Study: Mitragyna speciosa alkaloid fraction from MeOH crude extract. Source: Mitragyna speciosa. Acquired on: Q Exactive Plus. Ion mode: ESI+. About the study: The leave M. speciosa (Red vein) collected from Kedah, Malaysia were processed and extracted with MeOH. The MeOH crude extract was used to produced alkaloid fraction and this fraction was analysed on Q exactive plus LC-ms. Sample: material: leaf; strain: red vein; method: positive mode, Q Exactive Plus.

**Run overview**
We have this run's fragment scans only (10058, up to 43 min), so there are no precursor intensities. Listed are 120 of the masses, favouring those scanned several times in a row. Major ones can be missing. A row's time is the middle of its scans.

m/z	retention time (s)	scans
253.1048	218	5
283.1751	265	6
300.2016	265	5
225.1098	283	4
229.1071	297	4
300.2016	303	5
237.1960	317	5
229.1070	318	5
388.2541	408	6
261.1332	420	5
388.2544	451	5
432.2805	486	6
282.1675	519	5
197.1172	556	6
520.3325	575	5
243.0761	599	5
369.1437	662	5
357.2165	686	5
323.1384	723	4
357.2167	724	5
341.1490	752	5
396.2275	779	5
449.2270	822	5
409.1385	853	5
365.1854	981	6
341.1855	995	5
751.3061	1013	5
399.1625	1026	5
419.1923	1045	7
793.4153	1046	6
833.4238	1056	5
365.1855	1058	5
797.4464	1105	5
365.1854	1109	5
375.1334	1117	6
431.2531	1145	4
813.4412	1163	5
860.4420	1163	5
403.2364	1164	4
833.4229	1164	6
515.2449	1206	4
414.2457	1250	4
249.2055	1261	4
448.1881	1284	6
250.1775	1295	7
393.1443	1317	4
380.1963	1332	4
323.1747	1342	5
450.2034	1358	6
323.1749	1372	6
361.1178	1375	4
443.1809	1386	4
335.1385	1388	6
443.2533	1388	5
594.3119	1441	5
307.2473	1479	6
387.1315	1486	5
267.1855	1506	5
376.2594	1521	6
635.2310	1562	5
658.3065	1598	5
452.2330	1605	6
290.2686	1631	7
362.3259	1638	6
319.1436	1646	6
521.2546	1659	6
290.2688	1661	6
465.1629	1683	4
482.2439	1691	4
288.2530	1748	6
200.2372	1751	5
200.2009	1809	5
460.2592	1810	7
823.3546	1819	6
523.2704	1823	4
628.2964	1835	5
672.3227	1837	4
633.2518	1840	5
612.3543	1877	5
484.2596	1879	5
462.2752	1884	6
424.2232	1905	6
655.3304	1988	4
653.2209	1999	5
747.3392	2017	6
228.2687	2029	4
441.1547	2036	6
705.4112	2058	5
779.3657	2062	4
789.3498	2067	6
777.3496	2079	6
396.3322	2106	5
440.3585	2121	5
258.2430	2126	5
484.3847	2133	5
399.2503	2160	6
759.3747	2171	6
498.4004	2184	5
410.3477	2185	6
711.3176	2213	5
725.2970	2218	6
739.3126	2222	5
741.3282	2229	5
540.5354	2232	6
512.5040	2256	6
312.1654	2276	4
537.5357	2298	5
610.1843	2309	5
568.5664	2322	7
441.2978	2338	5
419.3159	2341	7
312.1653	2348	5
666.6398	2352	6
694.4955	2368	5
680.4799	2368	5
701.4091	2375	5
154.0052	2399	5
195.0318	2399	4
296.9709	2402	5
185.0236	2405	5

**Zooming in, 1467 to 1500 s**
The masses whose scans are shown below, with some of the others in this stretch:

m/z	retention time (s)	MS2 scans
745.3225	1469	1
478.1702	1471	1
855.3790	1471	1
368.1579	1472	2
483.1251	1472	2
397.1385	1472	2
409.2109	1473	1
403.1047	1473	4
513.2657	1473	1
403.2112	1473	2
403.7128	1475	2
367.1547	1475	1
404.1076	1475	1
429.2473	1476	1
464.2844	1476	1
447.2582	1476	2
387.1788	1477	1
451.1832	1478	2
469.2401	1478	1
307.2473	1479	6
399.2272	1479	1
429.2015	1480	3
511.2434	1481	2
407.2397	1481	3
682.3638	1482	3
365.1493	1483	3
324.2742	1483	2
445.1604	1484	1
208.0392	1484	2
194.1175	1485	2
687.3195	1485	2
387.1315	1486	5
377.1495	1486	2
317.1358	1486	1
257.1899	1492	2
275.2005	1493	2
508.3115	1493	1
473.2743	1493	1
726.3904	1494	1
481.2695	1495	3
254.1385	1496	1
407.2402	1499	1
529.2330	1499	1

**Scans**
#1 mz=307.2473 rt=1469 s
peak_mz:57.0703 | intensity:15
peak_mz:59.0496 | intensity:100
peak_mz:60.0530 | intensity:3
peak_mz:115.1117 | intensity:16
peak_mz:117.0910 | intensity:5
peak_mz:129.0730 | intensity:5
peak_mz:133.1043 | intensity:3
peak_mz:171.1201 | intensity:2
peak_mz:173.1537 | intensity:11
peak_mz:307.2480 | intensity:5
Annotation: Ion C16H35O5+, likely [M+H]+ of C16H34O5; structure open. Estimated probability 0.99.
Peak formulas, by exact mass: 307.2480 C16H35O5+ precursor; 173.1537 C10H21O2+; 117.0910 C6H13O2+; 115.1117 C7H15O+; 59.0496 C3H7O+; 57.0703 C4H9+

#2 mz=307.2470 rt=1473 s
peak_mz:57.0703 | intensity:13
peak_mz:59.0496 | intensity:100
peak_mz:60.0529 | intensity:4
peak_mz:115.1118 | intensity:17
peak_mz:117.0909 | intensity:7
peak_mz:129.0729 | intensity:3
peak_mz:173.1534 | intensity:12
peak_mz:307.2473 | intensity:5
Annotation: Ion C16H35O5+, likely [M+H]+ of C16H34O5; structure open. Estimated probability 0.99. Class: Organooxygen compounds.
Peak formulas, by exact mass: 307.2473 C16H35O5+ precursor; 173.1534 C10H21O2+; 117.0909 C6H13O2+; 115.1118 C7H15O+; 59.0496 C3H7O+; 57.0703 C4H9+

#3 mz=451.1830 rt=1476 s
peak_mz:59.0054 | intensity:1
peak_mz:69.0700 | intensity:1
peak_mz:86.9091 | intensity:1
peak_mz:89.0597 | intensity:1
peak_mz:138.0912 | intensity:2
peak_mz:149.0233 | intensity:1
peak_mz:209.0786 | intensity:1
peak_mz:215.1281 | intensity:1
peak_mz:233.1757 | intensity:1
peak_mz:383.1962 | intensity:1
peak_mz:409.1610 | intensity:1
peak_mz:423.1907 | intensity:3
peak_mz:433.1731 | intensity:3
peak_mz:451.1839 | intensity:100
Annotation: Ion C23H28N2NaO6+, likely [M+Na]+ of C23H28N2O6; structure open. Another ion of the same compound would help confirm this. Estimated probability 0.76.
Peak formulas, by exact mass: 451.1839 C23H28N2NaO6+ precursor; 433.1731 C23H26N2NaO5+; 423.1907 C22H28N2NaO5+; 409.1610 C22H26NaO6+; 215.1281 C11H19O4+; 209.0786 C9H14NaO4+; 149.0233 C8H5O3+; 138.0912 C8H12NO+; 69.0700 C5H9+

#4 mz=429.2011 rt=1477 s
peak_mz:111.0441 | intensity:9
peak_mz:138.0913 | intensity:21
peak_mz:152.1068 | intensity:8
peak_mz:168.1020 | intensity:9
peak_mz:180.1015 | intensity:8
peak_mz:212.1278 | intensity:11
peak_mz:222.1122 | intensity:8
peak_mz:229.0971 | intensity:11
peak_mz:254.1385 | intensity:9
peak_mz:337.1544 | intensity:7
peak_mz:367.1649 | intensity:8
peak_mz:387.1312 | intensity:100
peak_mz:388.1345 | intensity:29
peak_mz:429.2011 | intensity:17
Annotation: Ion C23H29N2O6+, likely [M+H]+ of C23H28N2O6; structure open. Much of the strong signal is not assigned to this ion.

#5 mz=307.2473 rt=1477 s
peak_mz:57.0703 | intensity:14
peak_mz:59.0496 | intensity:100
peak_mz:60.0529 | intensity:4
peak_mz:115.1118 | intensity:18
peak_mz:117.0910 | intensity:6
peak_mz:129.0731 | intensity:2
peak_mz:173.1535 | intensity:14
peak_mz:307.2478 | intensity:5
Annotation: Ion C16H35O5+, likely [M+H]+ of C16H34O5; structure open. Estimated probability 0.99.
Peak formulas, by exact mass: 307.2478 C16H35O5+ precursor; 173.1535 C10H21O2+; 117.0910 C6H13O2+; 115.1118 C7H15O+; 59.0496 C3H7O+; 57.0703 C4H9+

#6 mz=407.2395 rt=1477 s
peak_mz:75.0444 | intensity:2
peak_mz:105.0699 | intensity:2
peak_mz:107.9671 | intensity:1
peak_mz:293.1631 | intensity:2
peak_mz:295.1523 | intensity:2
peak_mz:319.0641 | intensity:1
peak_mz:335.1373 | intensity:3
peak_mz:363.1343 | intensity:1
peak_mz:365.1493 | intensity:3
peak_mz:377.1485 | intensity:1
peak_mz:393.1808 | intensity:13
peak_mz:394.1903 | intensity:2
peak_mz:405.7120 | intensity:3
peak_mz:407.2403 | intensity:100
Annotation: Fragments with one fitting formula: 105.0699 C8H9+, 75.0444 C3H7O2+. No confident formula. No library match.

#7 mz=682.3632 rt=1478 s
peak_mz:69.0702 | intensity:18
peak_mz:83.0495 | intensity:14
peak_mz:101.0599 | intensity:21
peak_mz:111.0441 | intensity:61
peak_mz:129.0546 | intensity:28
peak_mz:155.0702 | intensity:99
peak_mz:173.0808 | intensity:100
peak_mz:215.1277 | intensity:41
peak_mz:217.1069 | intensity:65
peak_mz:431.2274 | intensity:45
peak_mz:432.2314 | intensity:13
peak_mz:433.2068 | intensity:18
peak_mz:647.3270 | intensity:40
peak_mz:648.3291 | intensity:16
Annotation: Ion C31H56NO15+, likely [M+NH4]+ of C31H52O15; structure open. Estimated probability 0.98.
Peak formulas, by exact mass: 647.3270 C31H51O14+; 433.2068 C20H33O10+; 431.2274 C21H35O9+; 217.1069 C10H17O5+; 215.1277 C11H19O4+; 173.0808 C8H13O4+; 155.0702 C8H11O3+; 129.0546 C6H9O3+; 111.0441 C6H7O2+; 101.0599 C5H9O2+; 83.0495 C5H7O+; 69.0702 C5H9+

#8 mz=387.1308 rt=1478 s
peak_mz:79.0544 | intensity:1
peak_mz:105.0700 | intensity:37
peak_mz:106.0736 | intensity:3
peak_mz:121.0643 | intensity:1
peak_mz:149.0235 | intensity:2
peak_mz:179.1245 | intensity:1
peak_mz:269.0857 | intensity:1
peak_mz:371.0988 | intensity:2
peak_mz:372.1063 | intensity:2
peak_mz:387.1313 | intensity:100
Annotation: Ion C21H20N2NaO4+, likely [M+Na]+ of C21H20N2O4; structure open. Another ion of the same compound would help confirm this. Estimated probability 0.91.
Peak formulas, by exact mass: 387.1313 C21H20N2NaO4+ precursor; 371.0988 C20H16N2NaO4+; 149.0235 C8H5O3+; 105.0700 C8H9+

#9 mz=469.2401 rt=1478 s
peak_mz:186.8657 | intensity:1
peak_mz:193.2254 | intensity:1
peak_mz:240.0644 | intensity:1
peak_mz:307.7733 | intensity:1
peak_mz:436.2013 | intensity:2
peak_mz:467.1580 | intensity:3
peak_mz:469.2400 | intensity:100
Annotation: Composition C22H38NaO9+; not identified further. Another ion of the same compound would help confirm this.

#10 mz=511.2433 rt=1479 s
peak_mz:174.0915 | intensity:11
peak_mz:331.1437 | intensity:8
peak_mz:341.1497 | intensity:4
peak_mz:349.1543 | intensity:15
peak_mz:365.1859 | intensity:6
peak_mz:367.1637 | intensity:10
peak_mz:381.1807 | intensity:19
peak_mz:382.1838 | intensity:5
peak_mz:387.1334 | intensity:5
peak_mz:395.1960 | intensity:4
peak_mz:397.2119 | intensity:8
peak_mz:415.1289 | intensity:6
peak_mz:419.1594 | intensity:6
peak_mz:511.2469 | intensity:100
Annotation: Ion C28H35N2O7+, likely [M+H]+ of C28H34N2O7; structure open. Estimated probability 0.75.
Peak formulas, by exact mass: 511.2469 C28H35N2O7+ precursor; 397.2119 C23H29N2O4+; 395.1960 C23H27N2O4+; 387.1334 C20H21NO7+•; 381.1807 C22H25N2O4+; 367.1637 C21H23N2O4+; 365.1859 C22H25N2O3+; 349.1543 C21H21N2O3+; 341.1497 C19H21N2O4+; 331.1437 C21H19N2O2+; 174.0915 C11H12NO+

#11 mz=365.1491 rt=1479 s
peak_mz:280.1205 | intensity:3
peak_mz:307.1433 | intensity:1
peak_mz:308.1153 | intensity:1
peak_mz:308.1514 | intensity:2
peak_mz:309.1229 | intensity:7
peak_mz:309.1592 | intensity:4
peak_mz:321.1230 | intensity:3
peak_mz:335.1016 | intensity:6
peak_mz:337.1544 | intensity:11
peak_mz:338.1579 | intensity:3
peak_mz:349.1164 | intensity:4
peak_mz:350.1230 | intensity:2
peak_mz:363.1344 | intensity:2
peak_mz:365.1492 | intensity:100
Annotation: Ion C21H21N2O4+, likely [M+H]+ of C21H20N2O4; structure open. Estimated probability 0.98.
Peak formulas, by exact mass: 365.1492 C21H21N2O4+ precursor; 349.1164 C20H17N2O4+; 337.1544 C20H21N2O3+; 335.1016 C19H15N2O4+; 321.1230 C19H17N2O3+; 309.1592 C19H21N2O2+; 309.1229 C18H17N2O3+; 308.1514 C19H20N2O2+•; 308.1153 C18H16N2O3+•; 307.1433 C19H19N2O2+; 280.1205 C17H16N2O2+•
Candidates for C21H20N2O4 [M+H]+, with the chance of each: Mitralactonal, CCC1CN2CCc3c([nH]c4cccc(OC)c34)C2=C2OC(=O)C(C=O)=C21, p=13%; other, p=87%

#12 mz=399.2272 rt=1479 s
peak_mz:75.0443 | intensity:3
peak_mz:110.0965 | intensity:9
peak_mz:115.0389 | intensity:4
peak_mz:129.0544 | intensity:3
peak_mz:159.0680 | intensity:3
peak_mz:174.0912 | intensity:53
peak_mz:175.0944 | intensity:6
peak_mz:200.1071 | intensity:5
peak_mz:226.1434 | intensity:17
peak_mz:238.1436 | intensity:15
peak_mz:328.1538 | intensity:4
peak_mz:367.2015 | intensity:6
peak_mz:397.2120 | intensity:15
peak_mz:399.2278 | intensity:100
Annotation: C23H30N2O4, [M+H]+: Mitragynine or an isomer (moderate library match). CCC1CN2CCc3c([nH]c4cccc(OC)c34)C2CC1C(=COC)C(=O)OC.
Peak formulas, by exact mass: 399.2278 C23H31N2O4+ precursor; 367.2015 C22H27N2O3+; 328.1538 C19H22NO4+; 238.1436 C13H20NO3+; 226.1434 C12H20NO3+; 200.1071 C13H14NO+; 174.0912 C11H12NO+; 129.0544 C6H9O3+; 110.0965 C7H12N+

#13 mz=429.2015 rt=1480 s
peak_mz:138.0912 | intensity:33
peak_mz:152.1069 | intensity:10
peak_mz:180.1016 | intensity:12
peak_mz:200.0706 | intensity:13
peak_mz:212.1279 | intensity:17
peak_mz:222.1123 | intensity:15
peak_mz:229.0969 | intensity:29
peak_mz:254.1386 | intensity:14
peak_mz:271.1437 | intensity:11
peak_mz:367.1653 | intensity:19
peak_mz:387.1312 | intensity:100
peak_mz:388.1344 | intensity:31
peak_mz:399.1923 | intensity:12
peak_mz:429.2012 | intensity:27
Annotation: Ion C23H29N2O6+, likely [M+H]+ of C23H28N2O6; structure open. Estimated probability 0.82.
Peak formulas, by exact mass: 429.2012 C23H29N2O6+ precursor; 399.1923 C22H27N2O5+; 367.1653 C21H23N2O4+; 271.1437 C16H19N2O2+; 254.1386 C13H20NO4+; 229.0969 C13H13N2O2+; 222.1123 C12H16NO3+; 212.1279 C11H18NO3+; 200.0706 C12H10NO2+; 180.1016 C10H14NO2+; 152.1069 C9H14NO+; 138.0912 C8H12NO+

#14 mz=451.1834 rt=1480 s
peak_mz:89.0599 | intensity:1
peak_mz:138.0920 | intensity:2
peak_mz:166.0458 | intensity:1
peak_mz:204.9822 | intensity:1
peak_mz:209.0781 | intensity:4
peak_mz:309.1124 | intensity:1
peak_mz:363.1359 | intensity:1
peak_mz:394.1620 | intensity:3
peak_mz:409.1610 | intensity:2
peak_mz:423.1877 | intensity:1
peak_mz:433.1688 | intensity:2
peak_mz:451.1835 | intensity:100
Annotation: Ion C23H28N2NaO6+, likely [M+Na]+ of C23H28N2O6; structure open. Another ion of the same compound would help confirm this. Estimated probability 0.76.
Peak formulas, by exact mass: 451.1835 C23H28N2NaO6+ precursor; 423.1877 C22H28N2NaO5+; 409.1610 C22H26NaO6+; 394.1620 C21H25NNaO5+; 363.1359 C21H19N2O4+; 309.1124 C19H17O4+; 138.0920 C8H12NO+

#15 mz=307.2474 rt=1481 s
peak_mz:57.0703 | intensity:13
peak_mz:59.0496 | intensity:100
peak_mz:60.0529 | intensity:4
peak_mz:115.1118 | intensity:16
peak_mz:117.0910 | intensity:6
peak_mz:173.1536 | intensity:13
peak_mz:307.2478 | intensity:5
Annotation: Composition C16H35O5+; not identified further. Estimated probability 1.00. Class: Organooxygen compounds.
Peak formulas, by exact mass: 307.2478 C16H35O5+ precursor; 173.1536 C10H21O2+; 117.0910 C6H13O2+; 115.1118 C7H15O+; 59.0496 C3H7O+; 57.0703 C4H9+

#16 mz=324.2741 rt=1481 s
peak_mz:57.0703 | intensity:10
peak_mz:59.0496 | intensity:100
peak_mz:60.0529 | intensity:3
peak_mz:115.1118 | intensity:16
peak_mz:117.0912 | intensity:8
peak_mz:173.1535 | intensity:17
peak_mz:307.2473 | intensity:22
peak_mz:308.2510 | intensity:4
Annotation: This mass peaks at the same time as that of scan 1, and together they fit one molecule, C16H34O5, as [M+H]+ there and [M+NH4]+ here. So this ion is probably C16H38NO5+.
Peak formulas, by exact mass: 307.2473 C16H35O5+; 173.1535 C10H21O2+; 117.0912 C6H13O2+; 115.1118 C7H15O+; 59.0496 C3H7O+; 57.0703 C4H9+

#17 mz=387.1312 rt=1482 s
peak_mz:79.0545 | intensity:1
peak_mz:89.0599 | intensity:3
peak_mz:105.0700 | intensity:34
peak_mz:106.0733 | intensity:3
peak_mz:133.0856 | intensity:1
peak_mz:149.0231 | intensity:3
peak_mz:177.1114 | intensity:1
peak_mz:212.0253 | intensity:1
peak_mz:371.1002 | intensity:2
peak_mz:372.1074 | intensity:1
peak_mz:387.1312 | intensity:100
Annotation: Ion C21H20N2NaO4+, likely [M+Na]+ of C21H20N2O4; structure open. Another ion of the same compound would help confirm this. Estimated probability 0.91.
Peak formulas, by exact mass: 387.1312 C21H20N2NaO4+ precursor; 371.1002 C20H16N2NaO4+; 149.0231 C8H5O3+; 105.0700 C8H9+

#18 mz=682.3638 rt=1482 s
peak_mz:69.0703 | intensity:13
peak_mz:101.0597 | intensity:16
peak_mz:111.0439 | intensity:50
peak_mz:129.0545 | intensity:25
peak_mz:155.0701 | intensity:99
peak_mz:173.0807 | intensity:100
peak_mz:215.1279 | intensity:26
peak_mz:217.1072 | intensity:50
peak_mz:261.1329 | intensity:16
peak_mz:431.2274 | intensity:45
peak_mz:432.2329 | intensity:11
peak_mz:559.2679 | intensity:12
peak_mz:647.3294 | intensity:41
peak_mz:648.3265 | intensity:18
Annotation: Ion C31H56NO15+, likely [M+NH4]+ of C31H52O15; structure open. Estimated probability 0.98. Class: Carboxylic acids and derivatives.
Peak formulas, by exact mass: 648.3265 C30H50NO14+; 647.3294 C31H51O14+; 431.2274 C21H35O9+; 261.1329 C12H21O6+; 217.1072 C10H17O5+; 215.1279 C11H19O4+; 173.0807 C8H13O4+; 155.0701 C8H11O3+; 129.0545 C6H9O3+; 111.0439 C6H7O2+; 101.0597 C5H9O2+; 69.0703 C5H9+

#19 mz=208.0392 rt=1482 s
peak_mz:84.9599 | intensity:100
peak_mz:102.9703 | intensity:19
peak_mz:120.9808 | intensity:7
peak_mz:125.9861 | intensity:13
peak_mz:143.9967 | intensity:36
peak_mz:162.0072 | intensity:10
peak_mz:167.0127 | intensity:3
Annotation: Likely calcium adduct ion: CaC7H10N3O2+. Estimated probability 0.80.

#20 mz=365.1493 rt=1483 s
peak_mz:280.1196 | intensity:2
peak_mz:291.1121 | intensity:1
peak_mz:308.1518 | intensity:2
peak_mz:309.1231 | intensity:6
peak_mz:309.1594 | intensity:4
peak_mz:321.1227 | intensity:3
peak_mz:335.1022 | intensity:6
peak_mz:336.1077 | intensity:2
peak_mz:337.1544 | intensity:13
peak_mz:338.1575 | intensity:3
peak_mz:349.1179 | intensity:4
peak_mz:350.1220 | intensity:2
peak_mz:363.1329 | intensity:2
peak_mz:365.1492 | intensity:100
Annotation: Ion C21H21N2O4+, likely [M+H]+ of C21H20N2O4; structure open. Estimated probability 0.98.
Peak formulas, by exact mass: 365.1492 C21H21N2O4+ precursor; 349.1179 C20H17N2O4+; 337.1544 C20H21N2O3+; 335.1022 C19H15N2O4+; 321.1227 C19H17N2O3+; 309.1594 C19H21N2O2+; 309.1231 C18H17N2O3+; 308.1518 C19H20N2O2+•; 291.1121 C18H15N2O2+; 280.1196 C17H16N2O2+•
Candidates for C21H20N2O4 [M+H]+, with the chance of each: Mitralactonal, CCC1CN2CCc3c([nH]c4cccc(OC)c34)C2=C2OC(=O)C(C=O)=C21, p=13%; other, p=87%

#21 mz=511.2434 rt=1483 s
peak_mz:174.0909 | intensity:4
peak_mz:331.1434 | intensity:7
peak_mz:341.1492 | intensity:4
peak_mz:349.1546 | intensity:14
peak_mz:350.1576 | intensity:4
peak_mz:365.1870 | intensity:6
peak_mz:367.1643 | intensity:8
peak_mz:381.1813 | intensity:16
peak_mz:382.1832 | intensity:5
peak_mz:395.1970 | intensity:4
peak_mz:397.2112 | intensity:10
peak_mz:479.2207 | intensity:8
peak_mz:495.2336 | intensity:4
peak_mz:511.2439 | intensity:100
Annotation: Ion C28H35N2O7+, likely [M+H]+ of C28H34N2O7; structure open. Estimated probability 0.76.
Peak formulas, by exact mass: 511.2439 C28H35N2O7+ precursor; 479.2207 C27H31N2O6+; 397.2112 C23H29N2O4+; 395.1970 C23H27N2O4+; 381.1813 C22H25N2O4+; 367.1643 C21H23N2O4+; 365.1870 C22H25N2O3+; 349.1546 C21H21N2O3+; 341.1492 C19H21N2O4+; 331.1434 C21H19N2O2+; 174.0909 C11H12NO+

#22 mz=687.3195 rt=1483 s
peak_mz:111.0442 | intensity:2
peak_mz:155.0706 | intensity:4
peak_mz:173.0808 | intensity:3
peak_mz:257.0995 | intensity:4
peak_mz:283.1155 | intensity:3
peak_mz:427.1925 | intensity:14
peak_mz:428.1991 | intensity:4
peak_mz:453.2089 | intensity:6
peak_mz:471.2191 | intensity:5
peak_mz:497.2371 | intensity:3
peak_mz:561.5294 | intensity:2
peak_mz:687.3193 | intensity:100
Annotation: Appears at about the same time as scan 7, and the two masses fit one molecule, C31H52O15, as [M+NH4]+ there and [M+Na]+ here. That would make the ion C31H52NaO15+.
Peak formulas, by exact mass: 687.3193 C31H52NaO15+ precursor; 471.2191 C21H36NaO10+; 453.2089 C21H34NaO9+; 427.1925 C19H32NaO9+; 283.1155 C12H20NaO6+; 257.0995 C10H18NaO6+; 173.0808 C8H13O4+; 155.0706 C8H11O3+; 111.0442 C6H7O2+

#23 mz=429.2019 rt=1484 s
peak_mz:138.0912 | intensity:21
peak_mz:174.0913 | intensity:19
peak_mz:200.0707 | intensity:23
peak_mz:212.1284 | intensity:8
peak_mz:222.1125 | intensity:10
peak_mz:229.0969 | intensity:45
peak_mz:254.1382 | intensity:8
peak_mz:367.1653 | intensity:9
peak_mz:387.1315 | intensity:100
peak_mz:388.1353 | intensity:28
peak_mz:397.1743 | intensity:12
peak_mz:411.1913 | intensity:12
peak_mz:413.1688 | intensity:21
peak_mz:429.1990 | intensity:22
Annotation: Ion C23H29N2O6+, likely [M+H]+ of C23H28N2O6; structure open. Estimated probability 0.81.
Peak formulas, by exact mass: 429.1990 C23H29N2O6+ precursor; 413.1688 C22H25N2O6+; 411.1913 C23H27N2O5+; 397.1743 C22H25N2O5+; 367.1653 C21H23N2O4+; 254.1382 C13H20NO4+; 229.0969 C13H13N2O2+; 222.1125 C12H16NO3+; 212.1284 C11H18NO3+; 200.0707 C12H10NO2+; 174.0913 C11H12NO+; 138.0912 C8H12NO+

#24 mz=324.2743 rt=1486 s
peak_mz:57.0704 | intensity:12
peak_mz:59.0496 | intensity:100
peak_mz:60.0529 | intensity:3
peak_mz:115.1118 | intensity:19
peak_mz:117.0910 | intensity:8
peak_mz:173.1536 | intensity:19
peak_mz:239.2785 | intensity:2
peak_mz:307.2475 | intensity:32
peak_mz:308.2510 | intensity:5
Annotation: This mass peaks at the same time as that of scan 1, and together they fit one molecule, C16H34O5, as [M+H]+ there and [M+NH4]+ here. That would make the ion C16H38NO5+.
Peak formulas, by exact mass: 307.2475 C16H35O5+; 173.1536 C10H21O2+; 117.0910 C6H13O2+; 115.1118 C7H15O+; 59.0496 C3H7O+; 57.0704 C4H9+

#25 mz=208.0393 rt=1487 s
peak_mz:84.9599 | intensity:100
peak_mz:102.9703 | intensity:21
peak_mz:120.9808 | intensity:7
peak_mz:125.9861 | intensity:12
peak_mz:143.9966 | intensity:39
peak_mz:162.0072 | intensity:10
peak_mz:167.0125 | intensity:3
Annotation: Likely calcium adduct ion: CaC7H10N3O2+. Estimated probability 0.80.

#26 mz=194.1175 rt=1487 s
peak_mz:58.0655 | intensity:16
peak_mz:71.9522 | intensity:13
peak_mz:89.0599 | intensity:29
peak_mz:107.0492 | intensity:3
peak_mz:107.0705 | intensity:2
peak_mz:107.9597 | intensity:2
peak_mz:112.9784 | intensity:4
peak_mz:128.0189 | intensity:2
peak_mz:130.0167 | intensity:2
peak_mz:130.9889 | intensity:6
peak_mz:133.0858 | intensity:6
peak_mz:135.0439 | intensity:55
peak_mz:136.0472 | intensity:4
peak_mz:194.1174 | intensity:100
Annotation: Ion formula probably C11H16NO2+. This spectrum alone may not be enough to confirm it. Estimated probability 0.76.
Peak formulas, by exact mass: 194.1174 C11H16NO2+ precursor; 135.0439 C8H7O2+; 107.0492 C7H7O+; 58.0655 C3H8N+

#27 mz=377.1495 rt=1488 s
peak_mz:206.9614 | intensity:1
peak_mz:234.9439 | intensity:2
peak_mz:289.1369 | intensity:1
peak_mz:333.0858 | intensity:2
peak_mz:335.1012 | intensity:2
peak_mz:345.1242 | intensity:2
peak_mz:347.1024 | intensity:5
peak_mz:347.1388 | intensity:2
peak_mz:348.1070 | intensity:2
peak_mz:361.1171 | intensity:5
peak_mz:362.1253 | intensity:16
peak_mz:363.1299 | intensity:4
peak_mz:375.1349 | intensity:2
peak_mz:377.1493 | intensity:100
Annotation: Ion formula probably C22H21N2O4+. Another ion of the same compound would help confirm this. Estimated probability 0.82.
Peak formulas, by exact mass: 377.1493 C22H21N2O4+ precursor; 362.1253 C21H18N2O4+•; 361.1171 C21H17N2O4+; 347.1388 C21H19N2O3+; 347.1024 C20H15N2O4+; 345.1242 C21H17N2O3+; 335.1012 C19H15N2O4+; 333.0858 C19H13N2O4+

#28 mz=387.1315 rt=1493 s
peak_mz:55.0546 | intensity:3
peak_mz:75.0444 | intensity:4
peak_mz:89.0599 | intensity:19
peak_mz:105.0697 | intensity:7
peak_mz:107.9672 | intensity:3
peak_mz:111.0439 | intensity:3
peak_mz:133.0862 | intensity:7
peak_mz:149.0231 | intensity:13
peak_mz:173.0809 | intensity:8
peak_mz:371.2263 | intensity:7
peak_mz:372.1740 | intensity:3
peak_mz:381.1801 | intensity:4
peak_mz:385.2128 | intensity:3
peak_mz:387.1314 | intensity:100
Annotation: Fragments with one fitting formula: 133.0862 C6H13O3+, 105.0697 C8H9+, 89.0599 C4H9O2+, 75.0444 C3H7O2+, 55.0546 C4H7+. Commonly read as 133.0862 (polyethylene glycol unit), 89.0599 (polyethylene glycol unit), though other structures fit. No confident formula. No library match.

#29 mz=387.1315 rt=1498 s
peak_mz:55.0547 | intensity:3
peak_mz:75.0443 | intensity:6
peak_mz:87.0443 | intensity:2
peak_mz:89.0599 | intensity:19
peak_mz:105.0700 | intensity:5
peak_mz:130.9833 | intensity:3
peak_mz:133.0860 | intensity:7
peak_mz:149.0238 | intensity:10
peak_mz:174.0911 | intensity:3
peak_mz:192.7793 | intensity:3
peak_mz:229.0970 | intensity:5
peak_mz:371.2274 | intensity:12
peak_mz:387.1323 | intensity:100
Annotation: Composition C23H19N2O4+; not identified further. May be an in-source fragment. Estimated probability 0.96.
Peak formulas, by exact mass: 387.1323 C23H19N2O4+ precursor; 229.0970 C13H13N2O2+; 174.0911 C11H12NO+; 149.0238 C8H5O3+; 105.0700 C8H9+; 87.0443 C4H7O2+; 75.0443 C3H7O2+; 55.0547 C4H7+

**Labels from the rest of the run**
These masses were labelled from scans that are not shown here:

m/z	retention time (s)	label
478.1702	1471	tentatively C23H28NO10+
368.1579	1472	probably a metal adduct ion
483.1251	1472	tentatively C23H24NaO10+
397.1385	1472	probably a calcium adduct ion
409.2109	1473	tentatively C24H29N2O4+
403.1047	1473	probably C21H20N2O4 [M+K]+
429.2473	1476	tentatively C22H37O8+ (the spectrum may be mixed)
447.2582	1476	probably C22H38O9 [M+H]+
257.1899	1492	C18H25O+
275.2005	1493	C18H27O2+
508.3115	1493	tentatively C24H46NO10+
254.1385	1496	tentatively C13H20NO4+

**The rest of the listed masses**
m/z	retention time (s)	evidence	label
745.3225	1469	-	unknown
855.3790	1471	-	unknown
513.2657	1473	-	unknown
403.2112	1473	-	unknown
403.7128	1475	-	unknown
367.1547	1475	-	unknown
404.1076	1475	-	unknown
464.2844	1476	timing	probably [M+NH4]+ of the molecule that gives 447.2582 (C22H38O9)
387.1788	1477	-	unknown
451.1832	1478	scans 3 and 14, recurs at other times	probably C23H28N2O6 [M+Na]+ (perhaps background, or a peak's tail)
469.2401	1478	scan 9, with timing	probably [M+Na]+ of the molecule that gives 447.2582 (C22H38O9)
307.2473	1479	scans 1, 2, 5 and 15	probably C16H34O5 [M+H]+
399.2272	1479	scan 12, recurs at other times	tentatively Mitragynine or an isomer, C23H30N2O4 [M+H]+ (perhaps background, or a peak's tail)
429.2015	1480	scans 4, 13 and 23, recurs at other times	probably C23H28N2O6 [M+H]+ (the spectrum may be mixed) (perhaps background, or a peak's tail)
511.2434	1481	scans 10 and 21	probably C28H34N2O7 [M+H]+
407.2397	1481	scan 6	unknown
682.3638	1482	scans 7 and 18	probably C31H52O15 [M+NH4]+, in a PEG-type series, so probably a contaminant
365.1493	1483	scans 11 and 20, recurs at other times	probably C21H20N2O4 [M+H]+ (perhaps background, or a peak's tail)
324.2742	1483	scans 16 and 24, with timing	probably [M+NH4]+ of the molecule that gives 307.2473 (C16H34O5)
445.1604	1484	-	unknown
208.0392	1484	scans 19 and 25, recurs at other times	probably a calcium adduct ion (perhaps background, or a peak's tail)
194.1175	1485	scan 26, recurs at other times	tentatively C11H16NO2+ (perhaps background, or a peak's tail)
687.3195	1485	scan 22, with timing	probably [M+Na]+ of the molecule that gives 682.3638 (C31H52O15), in a PEG-type series, so probably a contaminant
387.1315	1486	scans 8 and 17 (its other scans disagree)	probably C21H20N2O4 [M+Na]+
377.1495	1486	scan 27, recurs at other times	tentatively C22H21N2O4+ (perhaps background, or a peak's tail)
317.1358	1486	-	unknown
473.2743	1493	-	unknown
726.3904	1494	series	likely an ethoxylated polymer, one of a series with steps of C2H4O
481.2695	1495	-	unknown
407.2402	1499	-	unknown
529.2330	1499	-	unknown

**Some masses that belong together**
- At 1476 s, 3 masses probably come from one molecule, C22H38O9: 447.2582 [M+H]+, 469.2401 [M+Na]+ and 464.2844 [M+NH4]+.
- At 1479 s, 2 masses probably come from one molecule, C16H34O5: 307.2473 [M+H]+ and 324.2742 [M+NH4]+.
- At 1482 s, 2 masses probably come from one molecule, C31H52O15, in a PEG-type series, so probably a contaminant: 682.3638 [M+NH4]+ and 687.3195 [M+Na]+.